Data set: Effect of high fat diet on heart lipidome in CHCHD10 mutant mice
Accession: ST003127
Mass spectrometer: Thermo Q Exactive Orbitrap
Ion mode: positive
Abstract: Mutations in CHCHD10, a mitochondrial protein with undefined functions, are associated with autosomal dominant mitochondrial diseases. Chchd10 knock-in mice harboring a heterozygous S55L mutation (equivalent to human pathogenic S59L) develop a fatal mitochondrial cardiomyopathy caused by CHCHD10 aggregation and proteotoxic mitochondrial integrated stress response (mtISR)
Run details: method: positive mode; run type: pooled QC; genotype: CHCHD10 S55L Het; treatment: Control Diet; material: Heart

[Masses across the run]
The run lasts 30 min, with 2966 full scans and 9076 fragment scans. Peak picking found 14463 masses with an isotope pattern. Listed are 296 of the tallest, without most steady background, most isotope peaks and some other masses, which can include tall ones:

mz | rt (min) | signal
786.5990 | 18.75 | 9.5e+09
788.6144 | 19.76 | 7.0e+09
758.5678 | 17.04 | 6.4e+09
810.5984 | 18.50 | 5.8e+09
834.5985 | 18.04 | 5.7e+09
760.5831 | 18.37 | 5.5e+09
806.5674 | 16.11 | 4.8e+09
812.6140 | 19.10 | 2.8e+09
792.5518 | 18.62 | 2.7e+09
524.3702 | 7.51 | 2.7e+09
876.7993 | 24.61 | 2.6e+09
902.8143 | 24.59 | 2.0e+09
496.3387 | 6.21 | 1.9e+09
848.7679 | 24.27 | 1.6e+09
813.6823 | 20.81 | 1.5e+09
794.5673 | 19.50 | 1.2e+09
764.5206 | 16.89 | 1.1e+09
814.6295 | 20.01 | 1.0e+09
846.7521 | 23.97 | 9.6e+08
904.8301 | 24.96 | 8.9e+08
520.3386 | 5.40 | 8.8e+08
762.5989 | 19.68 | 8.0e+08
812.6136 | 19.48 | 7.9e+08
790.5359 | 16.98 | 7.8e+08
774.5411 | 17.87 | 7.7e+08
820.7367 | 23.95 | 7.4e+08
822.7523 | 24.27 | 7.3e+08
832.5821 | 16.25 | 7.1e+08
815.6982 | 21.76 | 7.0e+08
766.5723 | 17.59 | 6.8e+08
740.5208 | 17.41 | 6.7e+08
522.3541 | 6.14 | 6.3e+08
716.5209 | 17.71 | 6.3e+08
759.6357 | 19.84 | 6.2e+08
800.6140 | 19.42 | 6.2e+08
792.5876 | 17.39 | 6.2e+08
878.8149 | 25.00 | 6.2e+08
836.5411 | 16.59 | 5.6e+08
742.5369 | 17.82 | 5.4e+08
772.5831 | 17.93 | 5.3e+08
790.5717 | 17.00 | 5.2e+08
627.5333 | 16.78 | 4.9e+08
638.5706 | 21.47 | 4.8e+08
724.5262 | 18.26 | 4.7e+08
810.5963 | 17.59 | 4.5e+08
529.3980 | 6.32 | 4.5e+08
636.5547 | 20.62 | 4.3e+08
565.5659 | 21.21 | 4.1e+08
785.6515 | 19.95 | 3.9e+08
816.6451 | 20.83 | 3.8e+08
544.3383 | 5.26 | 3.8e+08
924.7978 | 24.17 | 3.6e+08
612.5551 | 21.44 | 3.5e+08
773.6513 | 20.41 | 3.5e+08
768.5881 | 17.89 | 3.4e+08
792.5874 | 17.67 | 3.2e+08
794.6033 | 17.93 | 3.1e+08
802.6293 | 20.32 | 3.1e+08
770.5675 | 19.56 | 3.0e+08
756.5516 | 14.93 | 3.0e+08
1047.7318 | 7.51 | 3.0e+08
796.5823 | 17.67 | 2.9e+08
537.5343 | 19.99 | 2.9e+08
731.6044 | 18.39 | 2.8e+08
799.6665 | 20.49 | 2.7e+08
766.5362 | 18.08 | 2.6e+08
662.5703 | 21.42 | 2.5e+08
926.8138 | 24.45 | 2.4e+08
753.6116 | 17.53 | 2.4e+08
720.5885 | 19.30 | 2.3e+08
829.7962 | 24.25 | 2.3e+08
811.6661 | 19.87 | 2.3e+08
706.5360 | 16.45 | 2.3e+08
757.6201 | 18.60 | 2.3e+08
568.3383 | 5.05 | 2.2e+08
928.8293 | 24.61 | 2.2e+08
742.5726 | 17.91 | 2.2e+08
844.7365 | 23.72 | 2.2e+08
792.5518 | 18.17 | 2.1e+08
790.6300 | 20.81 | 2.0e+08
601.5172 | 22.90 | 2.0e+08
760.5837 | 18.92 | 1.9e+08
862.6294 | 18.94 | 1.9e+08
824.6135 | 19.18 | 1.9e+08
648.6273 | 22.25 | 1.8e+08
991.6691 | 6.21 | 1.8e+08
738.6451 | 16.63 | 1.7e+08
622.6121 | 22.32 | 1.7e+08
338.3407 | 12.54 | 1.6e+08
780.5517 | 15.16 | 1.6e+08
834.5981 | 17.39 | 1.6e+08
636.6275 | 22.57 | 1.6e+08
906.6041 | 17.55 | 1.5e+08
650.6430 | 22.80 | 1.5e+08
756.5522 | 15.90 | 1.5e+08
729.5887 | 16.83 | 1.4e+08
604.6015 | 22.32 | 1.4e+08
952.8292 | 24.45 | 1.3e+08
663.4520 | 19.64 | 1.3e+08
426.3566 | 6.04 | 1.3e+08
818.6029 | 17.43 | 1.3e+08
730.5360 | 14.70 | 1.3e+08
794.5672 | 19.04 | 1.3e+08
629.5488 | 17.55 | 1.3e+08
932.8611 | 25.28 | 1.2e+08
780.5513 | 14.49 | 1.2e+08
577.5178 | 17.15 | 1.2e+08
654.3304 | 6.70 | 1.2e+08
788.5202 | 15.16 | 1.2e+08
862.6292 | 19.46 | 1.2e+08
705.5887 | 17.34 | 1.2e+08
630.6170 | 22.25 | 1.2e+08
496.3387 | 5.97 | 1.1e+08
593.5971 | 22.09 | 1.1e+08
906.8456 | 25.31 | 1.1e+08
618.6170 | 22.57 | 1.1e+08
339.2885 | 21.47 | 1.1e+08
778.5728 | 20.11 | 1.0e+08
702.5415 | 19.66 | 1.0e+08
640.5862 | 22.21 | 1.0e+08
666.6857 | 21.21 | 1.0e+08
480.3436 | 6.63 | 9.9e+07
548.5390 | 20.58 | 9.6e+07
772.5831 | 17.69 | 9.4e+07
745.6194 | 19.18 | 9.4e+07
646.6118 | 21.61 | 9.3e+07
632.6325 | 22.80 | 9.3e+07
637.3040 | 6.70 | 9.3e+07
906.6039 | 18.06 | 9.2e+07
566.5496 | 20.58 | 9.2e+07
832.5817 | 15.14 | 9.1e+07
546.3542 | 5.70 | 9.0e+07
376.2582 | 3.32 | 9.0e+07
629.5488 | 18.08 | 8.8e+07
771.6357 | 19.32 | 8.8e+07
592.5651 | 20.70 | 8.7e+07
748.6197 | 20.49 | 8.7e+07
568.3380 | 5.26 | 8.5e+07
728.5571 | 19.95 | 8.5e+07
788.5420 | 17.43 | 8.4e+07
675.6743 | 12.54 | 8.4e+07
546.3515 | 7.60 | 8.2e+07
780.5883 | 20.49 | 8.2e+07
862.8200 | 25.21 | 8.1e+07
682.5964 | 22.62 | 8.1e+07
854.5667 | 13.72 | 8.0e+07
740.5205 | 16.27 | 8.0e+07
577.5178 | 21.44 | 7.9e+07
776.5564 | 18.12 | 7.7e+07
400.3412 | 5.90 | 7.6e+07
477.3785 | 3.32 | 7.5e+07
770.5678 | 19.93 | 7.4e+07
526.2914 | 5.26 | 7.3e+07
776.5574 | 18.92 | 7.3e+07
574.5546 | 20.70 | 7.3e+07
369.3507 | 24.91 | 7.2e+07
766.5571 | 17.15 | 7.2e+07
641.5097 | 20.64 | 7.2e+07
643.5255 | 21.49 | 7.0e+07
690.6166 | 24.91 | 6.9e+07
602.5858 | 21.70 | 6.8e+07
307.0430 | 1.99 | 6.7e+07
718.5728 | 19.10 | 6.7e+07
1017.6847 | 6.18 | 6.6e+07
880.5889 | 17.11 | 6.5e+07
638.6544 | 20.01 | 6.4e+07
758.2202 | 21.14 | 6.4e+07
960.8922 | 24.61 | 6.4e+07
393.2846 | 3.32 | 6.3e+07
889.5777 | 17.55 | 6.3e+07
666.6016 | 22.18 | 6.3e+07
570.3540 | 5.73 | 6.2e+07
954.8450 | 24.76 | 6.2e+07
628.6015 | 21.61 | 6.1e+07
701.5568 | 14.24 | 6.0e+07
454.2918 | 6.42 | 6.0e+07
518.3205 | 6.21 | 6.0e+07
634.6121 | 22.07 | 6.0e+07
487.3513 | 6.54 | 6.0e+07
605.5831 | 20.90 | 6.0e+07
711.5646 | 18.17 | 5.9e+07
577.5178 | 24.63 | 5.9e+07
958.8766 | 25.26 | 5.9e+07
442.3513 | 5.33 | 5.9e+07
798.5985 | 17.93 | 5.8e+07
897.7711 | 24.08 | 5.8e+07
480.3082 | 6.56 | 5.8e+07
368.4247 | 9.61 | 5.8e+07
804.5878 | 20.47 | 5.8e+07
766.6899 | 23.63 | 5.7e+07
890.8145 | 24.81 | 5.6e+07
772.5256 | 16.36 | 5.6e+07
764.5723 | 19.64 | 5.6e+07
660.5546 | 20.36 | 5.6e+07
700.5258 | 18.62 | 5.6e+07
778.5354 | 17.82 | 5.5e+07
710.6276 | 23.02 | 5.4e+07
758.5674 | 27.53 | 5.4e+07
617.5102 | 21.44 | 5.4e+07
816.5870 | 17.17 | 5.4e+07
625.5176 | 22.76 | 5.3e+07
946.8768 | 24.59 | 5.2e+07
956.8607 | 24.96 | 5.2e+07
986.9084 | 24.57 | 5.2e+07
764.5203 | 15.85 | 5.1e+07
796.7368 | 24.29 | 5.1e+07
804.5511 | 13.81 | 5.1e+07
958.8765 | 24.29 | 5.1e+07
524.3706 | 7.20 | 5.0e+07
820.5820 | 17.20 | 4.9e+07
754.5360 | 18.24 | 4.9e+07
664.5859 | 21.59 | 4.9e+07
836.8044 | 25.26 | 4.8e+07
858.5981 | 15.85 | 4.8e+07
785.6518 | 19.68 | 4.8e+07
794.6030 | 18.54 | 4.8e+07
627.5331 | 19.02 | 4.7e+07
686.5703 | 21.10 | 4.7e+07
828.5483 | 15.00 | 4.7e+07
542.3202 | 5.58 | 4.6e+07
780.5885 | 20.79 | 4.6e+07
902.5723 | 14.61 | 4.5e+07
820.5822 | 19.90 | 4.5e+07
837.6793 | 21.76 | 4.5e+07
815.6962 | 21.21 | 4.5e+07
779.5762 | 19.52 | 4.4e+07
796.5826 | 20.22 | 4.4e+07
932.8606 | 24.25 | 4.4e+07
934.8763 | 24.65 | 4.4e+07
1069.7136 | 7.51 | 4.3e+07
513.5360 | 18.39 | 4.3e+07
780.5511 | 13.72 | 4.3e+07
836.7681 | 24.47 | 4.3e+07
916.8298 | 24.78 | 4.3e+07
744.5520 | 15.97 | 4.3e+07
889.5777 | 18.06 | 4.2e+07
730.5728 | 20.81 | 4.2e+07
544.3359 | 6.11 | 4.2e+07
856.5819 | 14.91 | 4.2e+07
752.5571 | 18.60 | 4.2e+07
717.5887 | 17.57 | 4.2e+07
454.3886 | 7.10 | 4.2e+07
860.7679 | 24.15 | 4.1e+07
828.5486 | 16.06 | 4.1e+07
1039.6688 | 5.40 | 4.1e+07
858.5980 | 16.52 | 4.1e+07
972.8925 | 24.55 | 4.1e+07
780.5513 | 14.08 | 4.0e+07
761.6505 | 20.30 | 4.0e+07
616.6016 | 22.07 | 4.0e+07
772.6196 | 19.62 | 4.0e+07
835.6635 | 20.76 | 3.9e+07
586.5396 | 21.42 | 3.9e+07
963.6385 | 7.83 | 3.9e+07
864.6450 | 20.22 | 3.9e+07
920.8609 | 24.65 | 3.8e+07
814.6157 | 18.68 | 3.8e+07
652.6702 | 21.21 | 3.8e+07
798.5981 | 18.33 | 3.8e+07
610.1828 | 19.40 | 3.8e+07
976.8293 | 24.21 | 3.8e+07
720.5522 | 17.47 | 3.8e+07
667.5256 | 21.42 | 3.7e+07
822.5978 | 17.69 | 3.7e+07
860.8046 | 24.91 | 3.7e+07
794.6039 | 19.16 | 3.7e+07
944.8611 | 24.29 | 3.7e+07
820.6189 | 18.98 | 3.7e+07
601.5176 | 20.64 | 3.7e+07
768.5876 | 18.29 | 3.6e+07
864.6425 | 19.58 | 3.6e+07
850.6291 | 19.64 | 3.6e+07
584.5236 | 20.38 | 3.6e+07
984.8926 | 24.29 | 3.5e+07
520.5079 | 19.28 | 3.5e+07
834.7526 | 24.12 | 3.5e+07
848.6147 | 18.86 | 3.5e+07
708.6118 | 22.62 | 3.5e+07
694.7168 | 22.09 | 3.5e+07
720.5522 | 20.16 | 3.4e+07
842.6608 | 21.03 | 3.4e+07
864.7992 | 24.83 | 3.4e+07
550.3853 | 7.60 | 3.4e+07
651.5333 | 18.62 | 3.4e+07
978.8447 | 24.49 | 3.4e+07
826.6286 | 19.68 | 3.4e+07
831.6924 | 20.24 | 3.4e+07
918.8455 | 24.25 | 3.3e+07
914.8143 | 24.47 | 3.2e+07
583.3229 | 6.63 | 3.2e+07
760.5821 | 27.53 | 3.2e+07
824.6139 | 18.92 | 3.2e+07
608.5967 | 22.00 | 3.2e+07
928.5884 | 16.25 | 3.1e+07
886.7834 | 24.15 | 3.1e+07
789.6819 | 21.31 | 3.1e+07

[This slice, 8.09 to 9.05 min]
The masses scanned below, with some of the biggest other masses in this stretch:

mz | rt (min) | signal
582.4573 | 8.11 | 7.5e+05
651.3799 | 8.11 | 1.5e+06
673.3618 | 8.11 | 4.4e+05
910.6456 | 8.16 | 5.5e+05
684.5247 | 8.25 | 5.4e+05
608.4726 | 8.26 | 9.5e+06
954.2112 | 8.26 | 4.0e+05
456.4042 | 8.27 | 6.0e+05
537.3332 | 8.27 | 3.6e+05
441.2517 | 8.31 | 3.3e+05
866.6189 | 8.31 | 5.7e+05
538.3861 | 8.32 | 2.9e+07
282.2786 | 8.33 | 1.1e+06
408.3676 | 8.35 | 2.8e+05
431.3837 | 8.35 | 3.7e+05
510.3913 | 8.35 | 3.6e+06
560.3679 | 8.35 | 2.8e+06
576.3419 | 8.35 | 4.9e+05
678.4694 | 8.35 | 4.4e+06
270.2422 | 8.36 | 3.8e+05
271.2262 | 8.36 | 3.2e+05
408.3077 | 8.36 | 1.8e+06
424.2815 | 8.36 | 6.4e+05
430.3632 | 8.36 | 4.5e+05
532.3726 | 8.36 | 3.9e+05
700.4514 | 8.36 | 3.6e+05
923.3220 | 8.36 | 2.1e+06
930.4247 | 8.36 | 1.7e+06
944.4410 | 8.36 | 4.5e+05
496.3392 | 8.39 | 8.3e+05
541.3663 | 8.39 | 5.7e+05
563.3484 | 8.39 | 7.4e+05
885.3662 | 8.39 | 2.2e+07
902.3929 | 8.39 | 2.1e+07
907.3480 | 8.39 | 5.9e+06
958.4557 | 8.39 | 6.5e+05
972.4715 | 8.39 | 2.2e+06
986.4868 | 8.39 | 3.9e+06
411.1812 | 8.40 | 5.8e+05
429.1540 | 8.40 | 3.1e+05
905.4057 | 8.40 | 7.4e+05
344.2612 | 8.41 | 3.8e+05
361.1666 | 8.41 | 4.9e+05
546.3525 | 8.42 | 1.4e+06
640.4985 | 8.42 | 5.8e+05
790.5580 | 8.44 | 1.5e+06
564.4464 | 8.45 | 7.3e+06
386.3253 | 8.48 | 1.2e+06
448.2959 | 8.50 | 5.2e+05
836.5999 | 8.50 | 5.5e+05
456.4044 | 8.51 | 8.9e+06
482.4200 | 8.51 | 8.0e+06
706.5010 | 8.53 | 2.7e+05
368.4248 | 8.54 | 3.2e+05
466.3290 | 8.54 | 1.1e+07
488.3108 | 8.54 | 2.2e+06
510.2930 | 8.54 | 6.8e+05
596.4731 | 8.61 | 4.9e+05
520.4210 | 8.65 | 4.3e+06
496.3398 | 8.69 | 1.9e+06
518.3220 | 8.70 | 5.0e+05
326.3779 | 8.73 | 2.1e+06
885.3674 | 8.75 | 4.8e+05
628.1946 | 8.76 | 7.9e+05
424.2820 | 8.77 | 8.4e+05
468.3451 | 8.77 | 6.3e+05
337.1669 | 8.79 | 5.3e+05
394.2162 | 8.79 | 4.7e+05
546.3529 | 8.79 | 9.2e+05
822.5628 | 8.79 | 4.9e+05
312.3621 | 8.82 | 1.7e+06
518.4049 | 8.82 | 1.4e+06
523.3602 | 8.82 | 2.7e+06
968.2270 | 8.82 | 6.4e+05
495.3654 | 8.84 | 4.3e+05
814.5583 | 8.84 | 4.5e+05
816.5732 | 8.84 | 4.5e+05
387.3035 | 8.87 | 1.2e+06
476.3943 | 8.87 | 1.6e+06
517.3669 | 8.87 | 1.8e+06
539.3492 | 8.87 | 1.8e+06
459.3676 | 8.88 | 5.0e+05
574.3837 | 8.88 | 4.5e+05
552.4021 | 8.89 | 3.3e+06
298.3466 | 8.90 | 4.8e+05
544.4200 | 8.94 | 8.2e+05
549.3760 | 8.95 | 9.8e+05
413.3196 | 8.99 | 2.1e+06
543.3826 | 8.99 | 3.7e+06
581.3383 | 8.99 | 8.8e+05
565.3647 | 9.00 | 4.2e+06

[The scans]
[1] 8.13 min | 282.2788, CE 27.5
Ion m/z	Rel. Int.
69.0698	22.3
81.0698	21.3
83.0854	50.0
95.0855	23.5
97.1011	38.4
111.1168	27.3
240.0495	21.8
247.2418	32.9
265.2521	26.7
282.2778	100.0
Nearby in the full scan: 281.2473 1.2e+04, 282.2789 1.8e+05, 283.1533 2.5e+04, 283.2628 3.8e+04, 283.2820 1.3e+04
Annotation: C18H36NO+; most likely C18H35NO as [M+H]+. No structure assigned. Class: Fatty Acyls.
Fragment ions: 282.2778: C18H36NO+ precursor; 265.2521: C18H33O+ (NH3 lost); 247.2418: C18H31+ (H2O + NH3 lost); 111.1168: C8H15+ (C10H21NO lost); 97.1011: C7H13+ (C11H23NO lost); 95.0855: C7H11+ (C11H25NO lost); 83.0854: C6H11+ (C12H25NO lost); 81.0698: C6H9+; 69.0698: C5H9+

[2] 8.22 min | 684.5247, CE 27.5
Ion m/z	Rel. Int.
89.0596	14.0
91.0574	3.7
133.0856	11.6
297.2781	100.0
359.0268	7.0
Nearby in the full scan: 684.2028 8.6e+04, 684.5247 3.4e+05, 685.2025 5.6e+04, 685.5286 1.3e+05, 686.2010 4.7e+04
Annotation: Fragments with one fitting formula: 133.0856 C6H13O3+, 89.0596 C4H9O2+.

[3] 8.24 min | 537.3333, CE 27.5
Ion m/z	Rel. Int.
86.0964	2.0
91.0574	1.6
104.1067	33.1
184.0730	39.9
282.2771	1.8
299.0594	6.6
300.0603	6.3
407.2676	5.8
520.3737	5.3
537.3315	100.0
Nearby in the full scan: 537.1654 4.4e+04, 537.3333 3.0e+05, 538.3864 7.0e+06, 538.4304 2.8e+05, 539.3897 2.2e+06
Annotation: Fragments with one fitting formula: 104.1067 C5H14NO+, 86.0964 C5H12N+. Often a marker: 104.1067 (choline); isomers are possible.

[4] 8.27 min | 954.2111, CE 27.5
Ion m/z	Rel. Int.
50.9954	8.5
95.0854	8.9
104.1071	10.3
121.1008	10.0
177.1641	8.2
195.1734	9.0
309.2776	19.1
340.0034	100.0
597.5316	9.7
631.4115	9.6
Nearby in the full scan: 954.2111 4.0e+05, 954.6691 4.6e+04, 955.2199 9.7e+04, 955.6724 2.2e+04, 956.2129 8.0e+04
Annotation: Fragments with one fitting formula: 121.1008 C9H13+, 104.1071 C5H14NO+, 95.0854 C7H11+.

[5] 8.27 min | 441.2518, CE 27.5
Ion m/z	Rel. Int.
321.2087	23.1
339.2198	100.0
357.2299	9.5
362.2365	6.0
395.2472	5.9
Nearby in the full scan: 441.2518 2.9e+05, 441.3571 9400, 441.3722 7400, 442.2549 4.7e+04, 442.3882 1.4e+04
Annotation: Ranked ion formulas (unconfirmed): C21H37N4O4S+ 0.52. The first would be C21H36N4O4S as [M+H]+. If C21H37N4O4S+: assigned ions: 395.2472 C20H35N4O2S+, 357.2299 C17H33N4O2S+, 339.2198 C17H31N4OS+, 321.2087 C16H33O4S+.

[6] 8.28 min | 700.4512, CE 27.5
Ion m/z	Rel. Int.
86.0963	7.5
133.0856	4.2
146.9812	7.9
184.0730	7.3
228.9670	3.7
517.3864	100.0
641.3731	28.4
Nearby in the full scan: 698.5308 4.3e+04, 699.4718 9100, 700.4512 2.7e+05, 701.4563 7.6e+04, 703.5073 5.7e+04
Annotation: Likely the lipid PC 27:1;O (C35H68NO9P, [M+Na]+).
Fragment ions: 146.9812: C2H5NaO4P+; 86.0963: C5H12N+

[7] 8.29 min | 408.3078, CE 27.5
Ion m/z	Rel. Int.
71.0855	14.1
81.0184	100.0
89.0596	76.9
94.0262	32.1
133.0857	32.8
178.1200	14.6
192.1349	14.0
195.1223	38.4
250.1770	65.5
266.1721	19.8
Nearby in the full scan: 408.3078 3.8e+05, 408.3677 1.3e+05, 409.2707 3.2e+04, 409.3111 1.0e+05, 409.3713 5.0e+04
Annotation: Ion formula probably C22H43NNaO4+.
Fragment ions: 266.1721: C13H25NNaO3+ (C9H18O lost); 250.1770: C13H25NNaO2+ (C9H18O2 lost); 192.1349: C10H19NNaO+; 178.1200: C9H17NNaO+; 94.0262: C3H5NNaO+; 71.0855: C5H11+

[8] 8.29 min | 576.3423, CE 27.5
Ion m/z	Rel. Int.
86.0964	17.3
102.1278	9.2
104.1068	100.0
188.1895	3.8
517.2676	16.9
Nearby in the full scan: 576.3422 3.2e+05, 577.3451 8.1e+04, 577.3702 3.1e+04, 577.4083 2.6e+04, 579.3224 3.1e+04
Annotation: Ranked ion formulas (unconfirmed): C34H46N3O5+ 0.52. The first would be C34H45N3O5 as [M+H]+. If C34H46N3O5+: fragment formulas: 517.2676 C31H37N2O5+, 104.1068 C5H14NO+, 102.1278 C6H16N+, 86.0964 C5H12N+.

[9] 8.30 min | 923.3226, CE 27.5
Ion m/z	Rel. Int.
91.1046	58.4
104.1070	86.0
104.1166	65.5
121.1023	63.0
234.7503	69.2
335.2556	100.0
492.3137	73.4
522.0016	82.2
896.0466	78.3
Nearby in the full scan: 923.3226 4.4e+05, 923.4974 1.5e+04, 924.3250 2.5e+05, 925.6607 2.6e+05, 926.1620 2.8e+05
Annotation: Ion formula probably C53H58KO8P2+. This ion alone may not settle the call.

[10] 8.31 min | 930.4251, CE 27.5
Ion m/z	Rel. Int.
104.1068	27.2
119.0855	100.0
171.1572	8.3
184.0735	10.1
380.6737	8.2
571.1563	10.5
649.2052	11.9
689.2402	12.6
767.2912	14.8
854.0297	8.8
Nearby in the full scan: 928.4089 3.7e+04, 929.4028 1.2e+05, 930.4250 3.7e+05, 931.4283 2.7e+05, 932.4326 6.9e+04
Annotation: Fragments with one fitting formula: 119.0855 C9H11+, 104.1068 C5H14NO+. Often a marker: 104.1068 (choline); isomers are possible.

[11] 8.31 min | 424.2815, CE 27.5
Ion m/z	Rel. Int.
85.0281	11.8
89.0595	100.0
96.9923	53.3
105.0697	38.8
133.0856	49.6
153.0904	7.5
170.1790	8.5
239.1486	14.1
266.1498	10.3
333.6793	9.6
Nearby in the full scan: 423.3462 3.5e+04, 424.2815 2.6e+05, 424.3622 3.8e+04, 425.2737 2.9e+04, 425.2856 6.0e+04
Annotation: Ranked ion formulas (unconfirmed): C20H43NO6P+ 0.84. The first would be C20H42NO6P as [M+H]+. If C20H43NO6P+: assigned ions: 153.0904 C9H13O2+, 133.0856 C6H13O3+, 105.0697 C8H9+, 96.9923 C4HO3+, 89.0595 C4H9O2+, 85.0281 C4H5O2+.

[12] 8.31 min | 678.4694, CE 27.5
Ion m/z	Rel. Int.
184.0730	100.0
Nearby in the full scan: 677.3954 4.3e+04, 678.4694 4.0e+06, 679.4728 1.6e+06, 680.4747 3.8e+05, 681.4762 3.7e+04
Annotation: Comes out with scan 6, and the two masses fit one molecule, C35H68NO9P, as [M+Na]+ there and [M+H]+ here. Likely the lipid PC 27:1;O (C35H68NO9P, [M+H]+). This ion alone may not settle the call.

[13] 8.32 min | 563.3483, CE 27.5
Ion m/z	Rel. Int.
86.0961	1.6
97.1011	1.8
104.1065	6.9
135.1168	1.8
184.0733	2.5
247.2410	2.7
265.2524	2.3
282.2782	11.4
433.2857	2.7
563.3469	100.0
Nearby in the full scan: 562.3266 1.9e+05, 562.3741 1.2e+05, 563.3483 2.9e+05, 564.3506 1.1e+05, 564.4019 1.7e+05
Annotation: Ion formula probably C29H52N2NaO5S+. This ion alone may not settle the call.
Fragment ions: 563.3469: C29H52N2NaO5S+ precursor; 433.2857: C23H42N2NaO2S+ (C6H10O3 lost); 282.2782: C18H36NO+; 265.2524: C18H33O+; 247.2410: C18H31+; 135.1168: C10H15+; 104.1065: C5H14NO+; 97.1011: C7H13+; 86.0961: C5H12N+

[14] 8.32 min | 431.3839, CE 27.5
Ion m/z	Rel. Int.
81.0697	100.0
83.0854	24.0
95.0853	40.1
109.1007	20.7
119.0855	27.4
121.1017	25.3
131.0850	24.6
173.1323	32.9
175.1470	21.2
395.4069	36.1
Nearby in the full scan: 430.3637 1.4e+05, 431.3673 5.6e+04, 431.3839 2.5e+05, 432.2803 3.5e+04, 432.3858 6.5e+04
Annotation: Mass differences fit HCl to 395.4069. Fragments with one fitting formula: 173.1323 C13H17+, 131.0850 C10H11+, 119.0855 C9H11+, 109.1007 C8H13+, 95.0853 C7H11+, 83.0854 C6H11+, 81.0697 C6H9+.

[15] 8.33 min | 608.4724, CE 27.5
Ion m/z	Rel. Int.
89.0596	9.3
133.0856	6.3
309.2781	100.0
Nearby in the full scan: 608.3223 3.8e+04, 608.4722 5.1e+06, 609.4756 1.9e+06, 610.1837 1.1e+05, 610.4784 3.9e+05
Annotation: C32H66NO9+; most likely C32H62O9 as [M+NH4]+. No structure assigned.
Possible structures for C32H62O9 [M+NH4]+ (probability): CCCCCCCCC=CCCCCCCCC(=O)OCCOCCOCCOCCOCCOCCOCCO (in silico): 0.21; other: 0.79
Fragment ions: 309.2781: C20H37O2+

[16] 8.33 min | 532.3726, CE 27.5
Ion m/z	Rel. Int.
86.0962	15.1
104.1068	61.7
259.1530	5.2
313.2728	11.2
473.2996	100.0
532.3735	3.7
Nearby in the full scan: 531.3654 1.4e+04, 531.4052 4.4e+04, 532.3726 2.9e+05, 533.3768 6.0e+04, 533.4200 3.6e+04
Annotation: Likely the lipid PC O-18:0 (C26H56NO6P, [M+Na]+).
Fragment ions: 532.3735: C26H56NNaO6P+ precursor; 473.2996: C23H47NaO6P+ (C3H9N lost); 313.2728: C19H37O3+; 104.1068: C5H14NO+; 86.0962: C5H12N+

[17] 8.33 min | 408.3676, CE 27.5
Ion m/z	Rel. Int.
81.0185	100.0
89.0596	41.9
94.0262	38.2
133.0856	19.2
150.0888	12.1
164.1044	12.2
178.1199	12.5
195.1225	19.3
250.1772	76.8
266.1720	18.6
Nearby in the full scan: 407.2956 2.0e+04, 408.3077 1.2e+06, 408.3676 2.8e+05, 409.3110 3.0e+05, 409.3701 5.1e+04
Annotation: [M+NH4]+ of C22H46O5; a weak lead is 2-[2-[2-(2-tetradecoxyethoxy)ethoxy]ethoxy]ethanol, CCCCCCCCCCCCCCOCCOCCOCCOCCO or something close to it. The spectrum may be mixed.
Possible structures for C22H46O5 [M+NH4]+ (probability): 2-[2-[2-(2-tetradecoxyethoxy)ethoxy]ethoxy]ethanol, CCCCCCCCCCCCCCOCCOCCOCCOCCO: 0.41; other: 0.59
Fragment ions: 195.1225: C8H19O5+

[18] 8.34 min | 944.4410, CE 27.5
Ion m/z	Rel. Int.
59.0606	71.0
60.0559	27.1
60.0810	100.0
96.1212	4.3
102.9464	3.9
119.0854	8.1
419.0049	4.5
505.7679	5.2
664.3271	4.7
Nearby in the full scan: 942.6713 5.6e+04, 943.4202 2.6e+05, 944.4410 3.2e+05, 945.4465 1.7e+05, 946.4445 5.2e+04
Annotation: Fragments with one fitting formula: 119.0854 C9H11+, 60.0810 C3H10N+, 59.0606 C2H7N2+.

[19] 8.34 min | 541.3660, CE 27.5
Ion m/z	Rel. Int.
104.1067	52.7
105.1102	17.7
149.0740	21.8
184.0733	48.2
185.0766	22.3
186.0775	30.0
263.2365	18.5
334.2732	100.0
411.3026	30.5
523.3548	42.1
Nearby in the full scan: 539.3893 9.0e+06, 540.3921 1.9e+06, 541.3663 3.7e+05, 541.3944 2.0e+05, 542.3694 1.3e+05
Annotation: Mass differences fit H2O to 523.3548. Fragments with one fitting formula: 104.1067 C5H14NO+. Often a marker: 104.1067 (choline); isomers are possible.

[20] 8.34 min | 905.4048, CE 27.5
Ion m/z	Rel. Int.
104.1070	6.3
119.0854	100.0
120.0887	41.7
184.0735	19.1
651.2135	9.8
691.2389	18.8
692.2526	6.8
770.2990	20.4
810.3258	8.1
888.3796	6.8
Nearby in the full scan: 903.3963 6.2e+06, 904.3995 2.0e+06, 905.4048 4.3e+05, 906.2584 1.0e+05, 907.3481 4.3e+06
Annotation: Fragments with one fitting formula: 119.0854 C9H11+, 104.1070 C5H14NO+.

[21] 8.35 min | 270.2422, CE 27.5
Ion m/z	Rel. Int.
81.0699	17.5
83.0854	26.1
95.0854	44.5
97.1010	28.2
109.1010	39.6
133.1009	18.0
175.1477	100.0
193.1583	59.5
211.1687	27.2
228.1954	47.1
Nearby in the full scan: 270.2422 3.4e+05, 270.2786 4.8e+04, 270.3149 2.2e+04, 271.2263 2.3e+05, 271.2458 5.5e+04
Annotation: Ion formula C16H32NO2+; adduct and structure open.
Fragment ions: 228.1954: C13H26NO2+ (C3H6 lost); 211.1687: C13H23O2+ (C3H9N lost); 193.1583: C13H21O+; 175.1477: C13H19+; 133.1009: C10H13+; 109.1010: C8H13+ (C8H19NO2 lost); 97.1010: C7H13+ (C9H19NO2 lost); 95.0854: C7H11+ (C9H21NO2 lost); 83.0854: C6H11+ (C10H21NO2 lost); 81.0699: C6H9+ (C10H23NO2 lost)

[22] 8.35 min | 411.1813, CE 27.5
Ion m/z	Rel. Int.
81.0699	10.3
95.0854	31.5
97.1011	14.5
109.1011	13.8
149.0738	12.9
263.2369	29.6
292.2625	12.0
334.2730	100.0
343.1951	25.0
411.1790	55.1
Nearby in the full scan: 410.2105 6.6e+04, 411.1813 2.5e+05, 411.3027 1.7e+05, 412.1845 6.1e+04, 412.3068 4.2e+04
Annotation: Fragments with one fitting formula: 109.1011 C8H13+, 97.1011 C7H13+, 95.0854 C7H11+, 81.0699 C6H9+.

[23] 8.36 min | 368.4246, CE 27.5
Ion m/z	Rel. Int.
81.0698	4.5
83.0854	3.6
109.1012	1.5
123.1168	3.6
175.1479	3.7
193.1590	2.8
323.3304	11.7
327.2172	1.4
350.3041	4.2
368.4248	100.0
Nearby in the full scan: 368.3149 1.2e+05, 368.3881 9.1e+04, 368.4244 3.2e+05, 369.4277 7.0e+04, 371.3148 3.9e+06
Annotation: Fragments with one fitting formula: 123.1168 C9H15+, 109.1012 C8H13+, 83.0854 C6H11+, 81.0698 C6H9+.

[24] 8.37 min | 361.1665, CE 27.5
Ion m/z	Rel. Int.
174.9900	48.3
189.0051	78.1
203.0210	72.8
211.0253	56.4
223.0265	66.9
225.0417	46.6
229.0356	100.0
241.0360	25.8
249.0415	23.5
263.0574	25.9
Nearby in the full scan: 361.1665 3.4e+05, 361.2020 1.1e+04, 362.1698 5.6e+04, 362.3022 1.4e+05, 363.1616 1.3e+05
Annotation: Likely metal adduct ion.

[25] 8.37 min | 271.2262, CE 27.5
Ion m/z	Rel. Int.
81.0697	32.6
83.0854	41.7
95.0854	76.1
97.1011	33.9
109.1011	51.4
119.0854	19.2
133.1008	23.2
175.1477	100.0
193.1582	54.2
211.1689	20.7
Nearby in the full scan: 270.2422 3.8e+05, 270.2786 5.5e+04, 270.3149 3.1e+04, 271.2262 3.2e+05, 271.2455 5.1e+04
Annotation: Ion formula C16H31O3+; adduct and structure open.
Fragment ions: 211.1689: C13H23O2+ (C3H8O lost); 193.1582: C13H21O+; 175.1477: C13H19+; 133.1008: C10H13+; 119.0854: C9H11+; 109.1011: C8H13+ (C8H18O3 lost); 97.1011: C7H13+ (C9H18O3 lost); 95.0854: C7H11+ (C9H20O3 lost); 83.0854: C6H11+ (C10H20O3 lost); 81.0697: C6H9+ (C10H22O3 lost)

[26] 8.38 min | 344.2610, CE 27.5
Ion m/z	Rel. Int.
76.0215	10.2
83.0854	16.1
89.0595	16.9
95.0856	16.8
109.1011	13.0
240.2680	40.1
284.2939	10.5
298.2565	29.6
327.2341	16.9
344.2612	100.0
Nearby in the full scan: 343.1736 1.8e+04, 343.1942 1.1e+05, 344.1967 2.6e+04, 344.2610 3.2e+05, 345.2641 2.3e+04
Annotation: C19H38NO2S+; most likely C19H37NO2S as [M+H]+. No structure assigned. Class: Carboxylic acids and derivatives.
Possible structures for C19H37NO2S [M+H]+ (probability): CCCCCCCCCCCCCCCC1NC(C(=O)O)CS1 (in silico): 0.22; other: 0.78
Fragment ions: 344.2612: C19H38NO2S+ precursor; 327.2341: C19H35O2S+ (NH3 lost); 298.2565: C18H36NS+ (CH2O2 lost); 284.2939: C18H38NO+ (COS lost); 240.2680: C16H34N+ (C3H4O2S lost); 109.1011: C8H13+; 95.0856: C7H11+; 83.0854: C6H11+; 76.0215: C2H6NS+

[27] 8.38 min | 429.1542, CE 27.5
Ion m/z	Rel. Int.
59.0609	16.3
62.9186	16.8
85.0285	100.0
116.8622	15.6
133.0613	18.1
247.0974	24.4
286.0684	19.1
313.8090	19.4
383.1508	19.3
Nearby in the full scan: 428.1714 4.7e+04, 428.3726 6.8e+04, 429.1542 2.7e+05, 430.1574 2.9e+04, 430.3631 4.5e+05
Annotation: Ranked ion formulas (unconfirmed): C24H21N4O4+ 0.23. Fragments with one fitting formula: 85.0285 C4H5O2+.

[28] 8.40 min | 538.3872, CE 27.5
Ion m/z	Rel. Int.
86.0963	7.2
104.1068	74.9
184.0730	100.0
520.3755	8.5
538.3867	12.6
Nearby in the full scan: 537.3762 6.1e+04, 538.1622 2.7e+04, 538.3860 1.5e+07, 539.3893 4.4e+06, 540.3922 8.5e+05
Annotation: Lipid: LPC 19:0 (C27H56NO7P, [M+H]+).
Fragment ions: 538.3867: C27H57NO7P+ precursor; 520.3755: C27H55NO6P+ (H2O lost); 104.1068: C5H14NO+; 86.0963: C5H12N+

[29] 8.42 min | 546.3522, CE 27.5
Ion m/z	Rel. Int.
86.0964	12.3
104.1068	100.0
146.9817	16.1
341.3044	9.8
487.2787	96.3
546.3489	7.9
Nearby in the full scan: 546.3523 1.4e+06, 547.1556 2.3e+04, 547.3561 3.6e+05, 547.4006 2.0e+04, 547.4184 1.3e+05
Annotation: C26H54NNaO7P+; most likely C26H54NO7P as [M+Na]+. No structure assigned. Class: Glycerophospholipids.
Fragment ions: 546.3489: C26H54NNaO7P+ precursor; 487.2787: C23H45NaO7P+ (C3H9N lost); 341.3044: C21H41O3+; 146.9817: C2H5NaO4P+; 104.1068: C5H14NO+; 86.0964: C5H12N+

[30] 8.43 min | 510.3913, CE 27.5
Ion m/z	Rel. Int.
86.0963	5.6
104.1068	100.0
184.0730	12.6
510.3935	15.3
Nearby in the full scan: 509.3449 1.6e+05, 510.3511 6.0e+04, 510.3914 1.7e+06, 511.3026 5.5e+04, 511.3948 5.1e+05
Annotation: Appears at about the same time as scan 16, and together they fit one molecule, C26H56NO6P, as [M+Na]+ there and [M+H]+ here. [M+H]+ of LPC O-18:0, C26H56NO6P; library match, given at the level the spectrum supports. Class: ether lysophosphatidylcholine.
Fragment ions: 510.3935: C26H57NO6P+ precursor; 104.1068: C5H14NO+; 86.0963: C5H12N+

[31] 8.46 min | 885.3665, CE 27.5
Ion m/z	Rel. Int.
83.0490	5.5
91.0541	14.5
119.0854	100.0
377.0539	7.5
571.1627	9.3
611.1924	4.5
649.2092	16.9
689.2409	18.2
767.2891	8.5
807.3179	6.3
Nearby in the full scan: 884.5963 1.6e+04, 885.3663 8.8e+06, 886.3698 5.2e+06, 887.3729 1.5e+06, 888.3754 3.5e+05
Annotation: Comes out with scan 9, and the two masses fit one molecule, C53H58O8P2, as [M+K]+ there and [M+H]+ here. [M+H]+ of C53H58O8P2; best candidate, uncertain: CC(C)(c1ccccc1)c1ccc(OP2(=O)OCC3(CO2)COP(=O)(Oc2ccc(C(C)(C)c4ccccc4)cc2C(C)(C)c2ccccc2)OC3)c(C(C)(C)c2ccccc2)c1.
Possible structures for C53H58O8P2 [M+H]+ (probability): CC(C)(c1ccccc1)c1ccc(OP2(=O)OCC3(CO2)COP(=O)(Oc2ccc(C(C)(C)c4ccccc4)cc2C(C)(C)c2ccccc2)OC3)c(C(C)(C)c2ccccc2)c1: 0.57; other: 0.43
Fragment ions: 807.3179: C47H53O8P2+ (C6H6 lost); 689.2409: C38H43O8P2+ (C15H16 lost); 649.2092: C35H39O8P2+; 571.1627: C29H33O8P2+; 377.0539: C14H19O8P2+; 119.0854: C9H11+; 91.0541: C7H7+; 83.0490: C5H7O+

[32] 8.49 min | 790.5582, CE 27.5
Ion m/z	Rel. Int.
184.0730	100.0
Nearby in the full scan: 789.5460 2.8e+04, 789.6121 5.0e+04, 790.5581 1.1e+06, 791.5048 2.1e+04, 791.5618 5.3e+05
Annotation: Ion formula C42H81NO10P+; adduct and structure open.

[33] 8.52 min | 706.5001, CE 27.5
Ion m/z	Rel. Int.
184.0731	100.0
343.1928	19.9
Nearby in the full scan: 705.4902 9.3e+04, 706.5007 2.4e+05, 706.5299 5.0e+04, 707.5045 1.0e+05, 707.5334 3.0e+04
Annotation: A weak lead: PS O-31:1, C37H72NO9P, [M+H]+.

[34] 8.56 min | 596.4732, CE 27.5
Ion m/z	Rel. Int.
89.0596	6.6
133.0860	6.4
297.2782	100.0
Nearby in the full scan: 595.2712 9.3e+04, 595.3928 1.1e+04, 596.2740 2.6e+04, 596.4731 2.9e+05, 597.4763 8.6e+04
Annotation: C31H66NO9+; most likely C31H62O9 as [M+NH4]+. No structure assigned. Class: Fatty Acyls.
Possible structures for C31H62O9 [M+NH4]+ (probability): CCCCCCCCCCCCCCCCC(=O)OCCOCCOCCOCCOCCOCCOCCO (in silico): 0.20; other: 0.80
Fragment ions: 297.2782: C19H37O2+

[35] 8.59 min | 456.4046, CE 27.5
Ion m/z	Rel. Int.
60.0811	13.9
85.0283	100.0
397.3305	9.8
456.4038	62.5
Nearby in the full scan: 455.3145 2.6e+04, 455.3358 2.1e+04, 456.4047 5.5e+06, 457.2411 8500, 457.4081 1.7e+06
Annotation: Level 3: CAR 20:0 | C27H53NO4 | [M+H]+.
Fragment ions: 456.4038: C27H54NO4+ precursor; 397.3305: C24H45O4+ (C3H9N lost); 85.0283: C4H5O2+; 60.0811: C3H10N+

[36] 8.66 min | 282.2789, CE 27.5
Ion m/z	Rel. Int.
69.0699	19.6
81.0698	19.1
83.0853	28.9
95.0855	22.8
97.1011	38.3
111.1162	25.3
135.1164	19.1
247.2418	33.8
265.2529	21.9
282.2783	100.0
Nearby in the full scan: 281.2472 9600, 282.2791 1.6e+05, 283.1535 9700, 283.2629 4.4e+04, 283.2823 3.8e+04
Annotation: A weak lead: FA 18:1 amide, C18H35NO, [M+H]+.
Fragment ions: 282.2783: C18H36NO+ precursor; 265.2529: C18H33O+ (NH3 lost); 247.2418: C18H31+ (H2O + NH3 lost); 135.1164: C10H15+; 111.1162: C8H15+ (C10H21NO lost); 97.1011: C7H13+ (C11H23NO lost); 95.0855: C7H11+ (C11H25NO lost); 83.0853: C6H11+ (C12H25NO lost); 81.0698: C6H9+; 69.0699: C5H9+

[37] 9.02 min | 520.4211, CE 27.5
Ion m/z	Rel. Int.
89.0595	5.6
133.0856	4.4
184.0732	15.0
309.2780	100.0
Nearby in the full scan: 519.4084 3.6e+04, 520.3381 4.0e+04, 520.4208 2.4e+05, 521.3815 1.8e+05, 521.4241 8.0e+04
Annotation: C28H58NO7+; most likely C28H54O7 as [M+NH4]+. No structure assigned. Much of the strong signal is not assigned to this ion.

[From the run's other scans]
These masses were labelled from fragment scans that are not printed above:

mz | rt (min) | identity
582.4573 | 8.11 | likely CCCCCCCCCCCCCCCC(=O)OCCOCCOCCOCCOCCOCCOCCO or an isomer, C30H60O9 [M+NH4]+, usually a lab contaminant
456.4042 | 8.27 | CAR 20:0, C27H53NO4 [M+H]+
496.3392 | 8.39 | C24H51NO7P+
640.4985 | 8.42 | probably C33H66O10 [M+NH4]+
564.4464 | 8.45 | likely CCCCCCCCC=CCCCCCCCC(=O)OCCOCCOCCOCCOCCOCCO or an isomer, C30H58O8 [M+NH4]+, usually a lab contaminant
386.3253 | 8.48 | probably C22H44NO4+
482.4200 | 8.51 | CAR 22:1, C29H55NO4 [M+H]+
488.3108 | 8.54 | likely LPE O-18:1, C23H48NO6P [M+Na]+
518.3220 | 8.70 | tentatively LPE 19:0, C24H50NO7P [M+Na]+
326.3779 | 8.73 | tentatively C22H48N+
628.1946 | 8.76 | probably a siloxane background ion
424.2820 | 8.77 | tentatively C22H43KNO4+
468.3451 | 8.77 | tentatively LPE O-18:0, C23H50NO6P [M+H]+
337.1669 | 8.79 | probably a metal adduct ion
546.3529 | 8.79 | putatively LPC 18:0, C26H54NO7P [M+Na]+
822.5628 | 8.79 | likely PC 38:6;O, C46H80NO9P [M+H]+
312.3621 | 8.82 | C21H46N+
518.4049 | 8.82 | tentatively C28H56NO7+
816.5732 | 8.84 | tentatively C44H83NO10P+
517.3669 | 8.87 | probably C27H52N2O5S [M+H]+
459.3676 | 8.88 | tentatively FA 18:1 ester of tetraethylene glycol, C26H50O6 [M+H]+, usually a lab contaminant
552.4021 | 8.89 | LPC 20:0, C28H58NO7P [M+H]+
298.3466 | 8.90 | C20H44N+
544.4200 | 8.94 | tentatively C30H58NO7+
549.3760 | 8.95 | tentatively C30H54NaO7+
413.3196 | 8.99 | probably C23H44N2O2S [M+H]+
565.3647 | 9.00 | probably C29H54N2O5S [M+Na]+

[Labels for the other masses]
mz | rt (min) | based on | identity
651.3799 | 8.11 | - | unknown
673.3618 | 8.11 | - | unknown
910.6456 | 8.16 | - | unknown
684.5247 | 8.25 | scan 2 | unknown
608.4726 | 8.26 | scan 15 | probably C32H62O9 [M+NH4]+, in a PEG-type series, so probably a contaminant
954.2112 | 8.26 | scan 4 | unknown
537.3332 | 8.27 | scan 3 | unknown
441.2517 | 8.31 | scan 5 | unknown
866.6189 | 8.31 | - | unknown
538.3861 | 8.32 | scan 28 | LPC 19:0, C27H56NO7P [M+H]+
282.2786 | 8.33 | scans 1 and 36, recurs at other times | tentatively FA 18:1 amide, C18H35NO [M+H]+, usually a lab contaminant (perhaps background, or a peak's tail)
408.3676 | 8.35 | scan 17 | tentatively 2-[2-[2-(2-tetradecoxyethoxy)ethoxy]ethoxy]ethanol or an isomer, C22H46O5 [M+NH4]+ (the spectrum may be mixed), usually a lab contaminant
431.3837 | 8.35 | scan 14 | unknown
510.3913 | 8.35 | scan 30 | putatively LPC O-18:0, C26H56NO6P [M+H]+
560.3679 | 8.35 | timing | probably [M+Na]+ of the molecule that gives 538.3861 (LPC 19:0)
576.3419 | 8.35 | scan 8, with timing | probably [M+K]+ of the molecule that gives 538.3861 (LPC 19:0)
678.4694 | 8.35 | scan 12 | likely PC 27:1;O, C35H68NO9P [M+H]+
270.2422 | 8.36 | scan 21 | C16H32NO2+
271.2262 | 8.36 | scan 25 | C16H31O3+
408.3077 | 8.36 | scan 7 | tentatively C22H43NNaO4+
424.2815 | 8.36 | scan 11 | unknown
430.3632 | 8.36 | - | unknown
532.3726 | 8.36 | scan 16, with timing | probably [M+Na]+ of the molecule that gives 510.3913 (putatively LPC O-18:0)
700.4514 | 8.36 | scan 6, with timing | probably [M+Na]+ of the molecule that gives 678.4694 (likely PC 27:1;O)
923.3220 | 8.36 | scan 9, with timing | probably [M+K]+ of the molecule that gives 885.3662 (C53H58O8P2), usually a lab contaminant
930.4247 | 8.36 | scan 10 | unknown
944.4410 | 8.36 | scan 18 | unknown
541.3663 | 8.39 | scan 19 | unknown
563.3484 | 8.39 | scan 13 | tentatively C29H52N2NaO5S+
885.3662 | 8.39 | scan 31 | tentatively CC(C)(c1ccccc1)c1ccc(OP2(=O)OCC3(CO2)COP(=O)(Oc2ccc(C(C)(C)c4ccccc4)cc2C(C)(C)c2ccccc2)OC3)c(C(C)(C)c2ccccc2)c1, C53H58O8P2 [M+H]+, usually a lab contaminant
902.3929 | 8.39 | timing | probably [M+NH4]+ of the molecule that gives 885.3662 (C53H58O8P2), usually a lab contaminant
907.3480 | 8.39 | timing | probably [M+Na]+ of the molecule that gives 885.3662 (C53H58O8P2), usually a lab contaminant
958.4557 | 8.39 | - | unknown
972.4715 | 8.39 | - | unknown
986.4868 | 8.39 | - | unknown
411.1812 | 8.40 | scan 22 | unknown
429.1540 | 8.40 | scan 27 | unknown
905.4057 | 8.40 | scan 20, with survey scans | probably an isotope peak of 902.3929
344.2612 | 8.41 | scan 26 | probably C19H37NO2S [M+H]+
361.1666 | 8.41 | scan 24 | probably a metal adduct ion
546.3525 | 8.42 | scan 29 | probably C26H54NO7P [M+Na]+
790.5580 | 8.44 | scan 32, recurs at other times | C42H81NO10P+ (perhaps background, or a peak's tail)
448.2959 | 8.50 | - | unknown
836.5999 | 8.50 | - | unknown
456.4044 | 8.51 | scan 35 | CAR 20:0, C27H53NO4 [M+H]+
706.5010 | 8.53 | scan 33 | tentatively PS O-31:1, C37H72NO9P [M+H]+
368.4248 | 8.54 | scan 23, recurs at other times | unknown (perhaps background, or a peak's tail)
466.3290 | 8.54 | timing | probably [M+H]+ of the molecule that gives 488.3108 (likely LPE O-18:1)
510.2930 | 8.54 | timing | probably [M+2Na-H]+ of the molecule that gives 488.3108 (likely LPE O-18:1)
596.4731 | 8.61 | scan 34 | probably C31H62O9 [M+NH4]+
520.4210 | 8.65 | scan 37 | probably C28H54O7 [M+NH4]+ (the spectrum may be mixed), in a PEG-type series, so probably a contaminant
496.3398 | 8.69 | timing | probably [M+H]+ of the molecule that gives 518.3220 (tentatively LPE 19:0)
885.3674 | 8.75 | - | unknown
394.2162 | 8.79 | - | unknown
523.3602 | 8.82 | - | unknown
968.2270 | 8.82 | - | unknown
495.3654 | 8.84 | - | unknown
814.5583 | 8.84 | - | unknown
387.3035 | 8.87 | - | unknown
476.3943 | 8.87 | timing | probably [M+NH4]+ of the molecule that gives 459.3676 (tentatively FA 18:1 ester of tetraethylene glycol), usually a lab contaminant
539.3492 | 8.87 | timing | probably [M+Na]+ of the molecule that gives 517.3669 (C27H52N2O5S)
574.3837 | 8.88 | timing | probably [M+Na]+ of the molecule that gives 552.4021 (LPC 20:0)
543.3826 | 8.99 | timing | probably [M+H]+ of the molecule that gives 565.3647 (C29H54N2O5S)
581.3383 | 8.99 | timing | probably [M+K]+ of the molecule that gives 565.3647 (C29H54N2O5S)

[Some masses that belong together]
- At 8.32 min, 3 masses probably come from one molecule, LPC 19:0 (C27H56NO7P): 538.3861 [M+H]+, 560.3679 [M+Na]+ and 576.3419 [M+K]+.
- At 8.35 min, 2 masses probably come from one molecule, likely PC 27:1;O (C35H68NO9P): 678.4694 [M+H]+ and 700.4514 [M+Na]+.
- At 8.35 min, 2 masses probably come from one molecule, putatively LPC O-18:0 (C26H56NO6P): 510.3913 [M+H]+ and 532.3726 [M+Na]+.
- At 8.39 min, 4 masses probably come from one molecule, tentatively CC(C)(c1ccccc1)c1ccc(OP2(=O)OCC3(CO2)COP(=O)(Oc2ccc(C(C)(C)c4ccccc4)cc2C(C)(C)c2ccccc2)OC3)c(C(C)(C)c2ccccc2)c1 (C53H58O8P2), usually a lab contaminant: 885.3662 [M+H]+, 907.3480 [M+Na]+, 902.3929 [M+NH4]+ and 923.3220 [M+K]+.
- At 8.54 min, 3 masses probably come from one molecule, likely LPE O-18:1 (C23H48NO6P): 488.3108 [M+Na]+, 466.3290 [M+H]+ and 510.2930 [M+2Na-H]+.
- At 8.70 min, 2 masses probably come from one molecule, tentatively LPE 19:0 (C24H50NO7P): 518.3220 [M+Na]+ and 496.3398 [M+H]+.
- At 8.87 min, 2 masses probably come from one molecule, C27H52N2O5S: 517.3669 [M+H]+ and 539.3492 [M+Na]+.
- At 8.88 min, 2 masses probably come from one molecule, tentatively FA 18:1 ester of tetraethylene glycol (C26H50O6), usually a lab contaminant: 459.3676 [M+H]+ and 476.3943 [M+NH4]+.
- At 8.89 min, 2 masses probably come from one molecule, LPC 20:0 (C28H58NO7P): 552.4021 [M+H]+ and 574.3837 [M+Na]+.
- At 9.00 min, 3 masses probably come from one molecule, C29H54N2O5S: 565.3647 [M+Na]+, 543.3826 [M+H]+ and 581.3383 [M+K]+.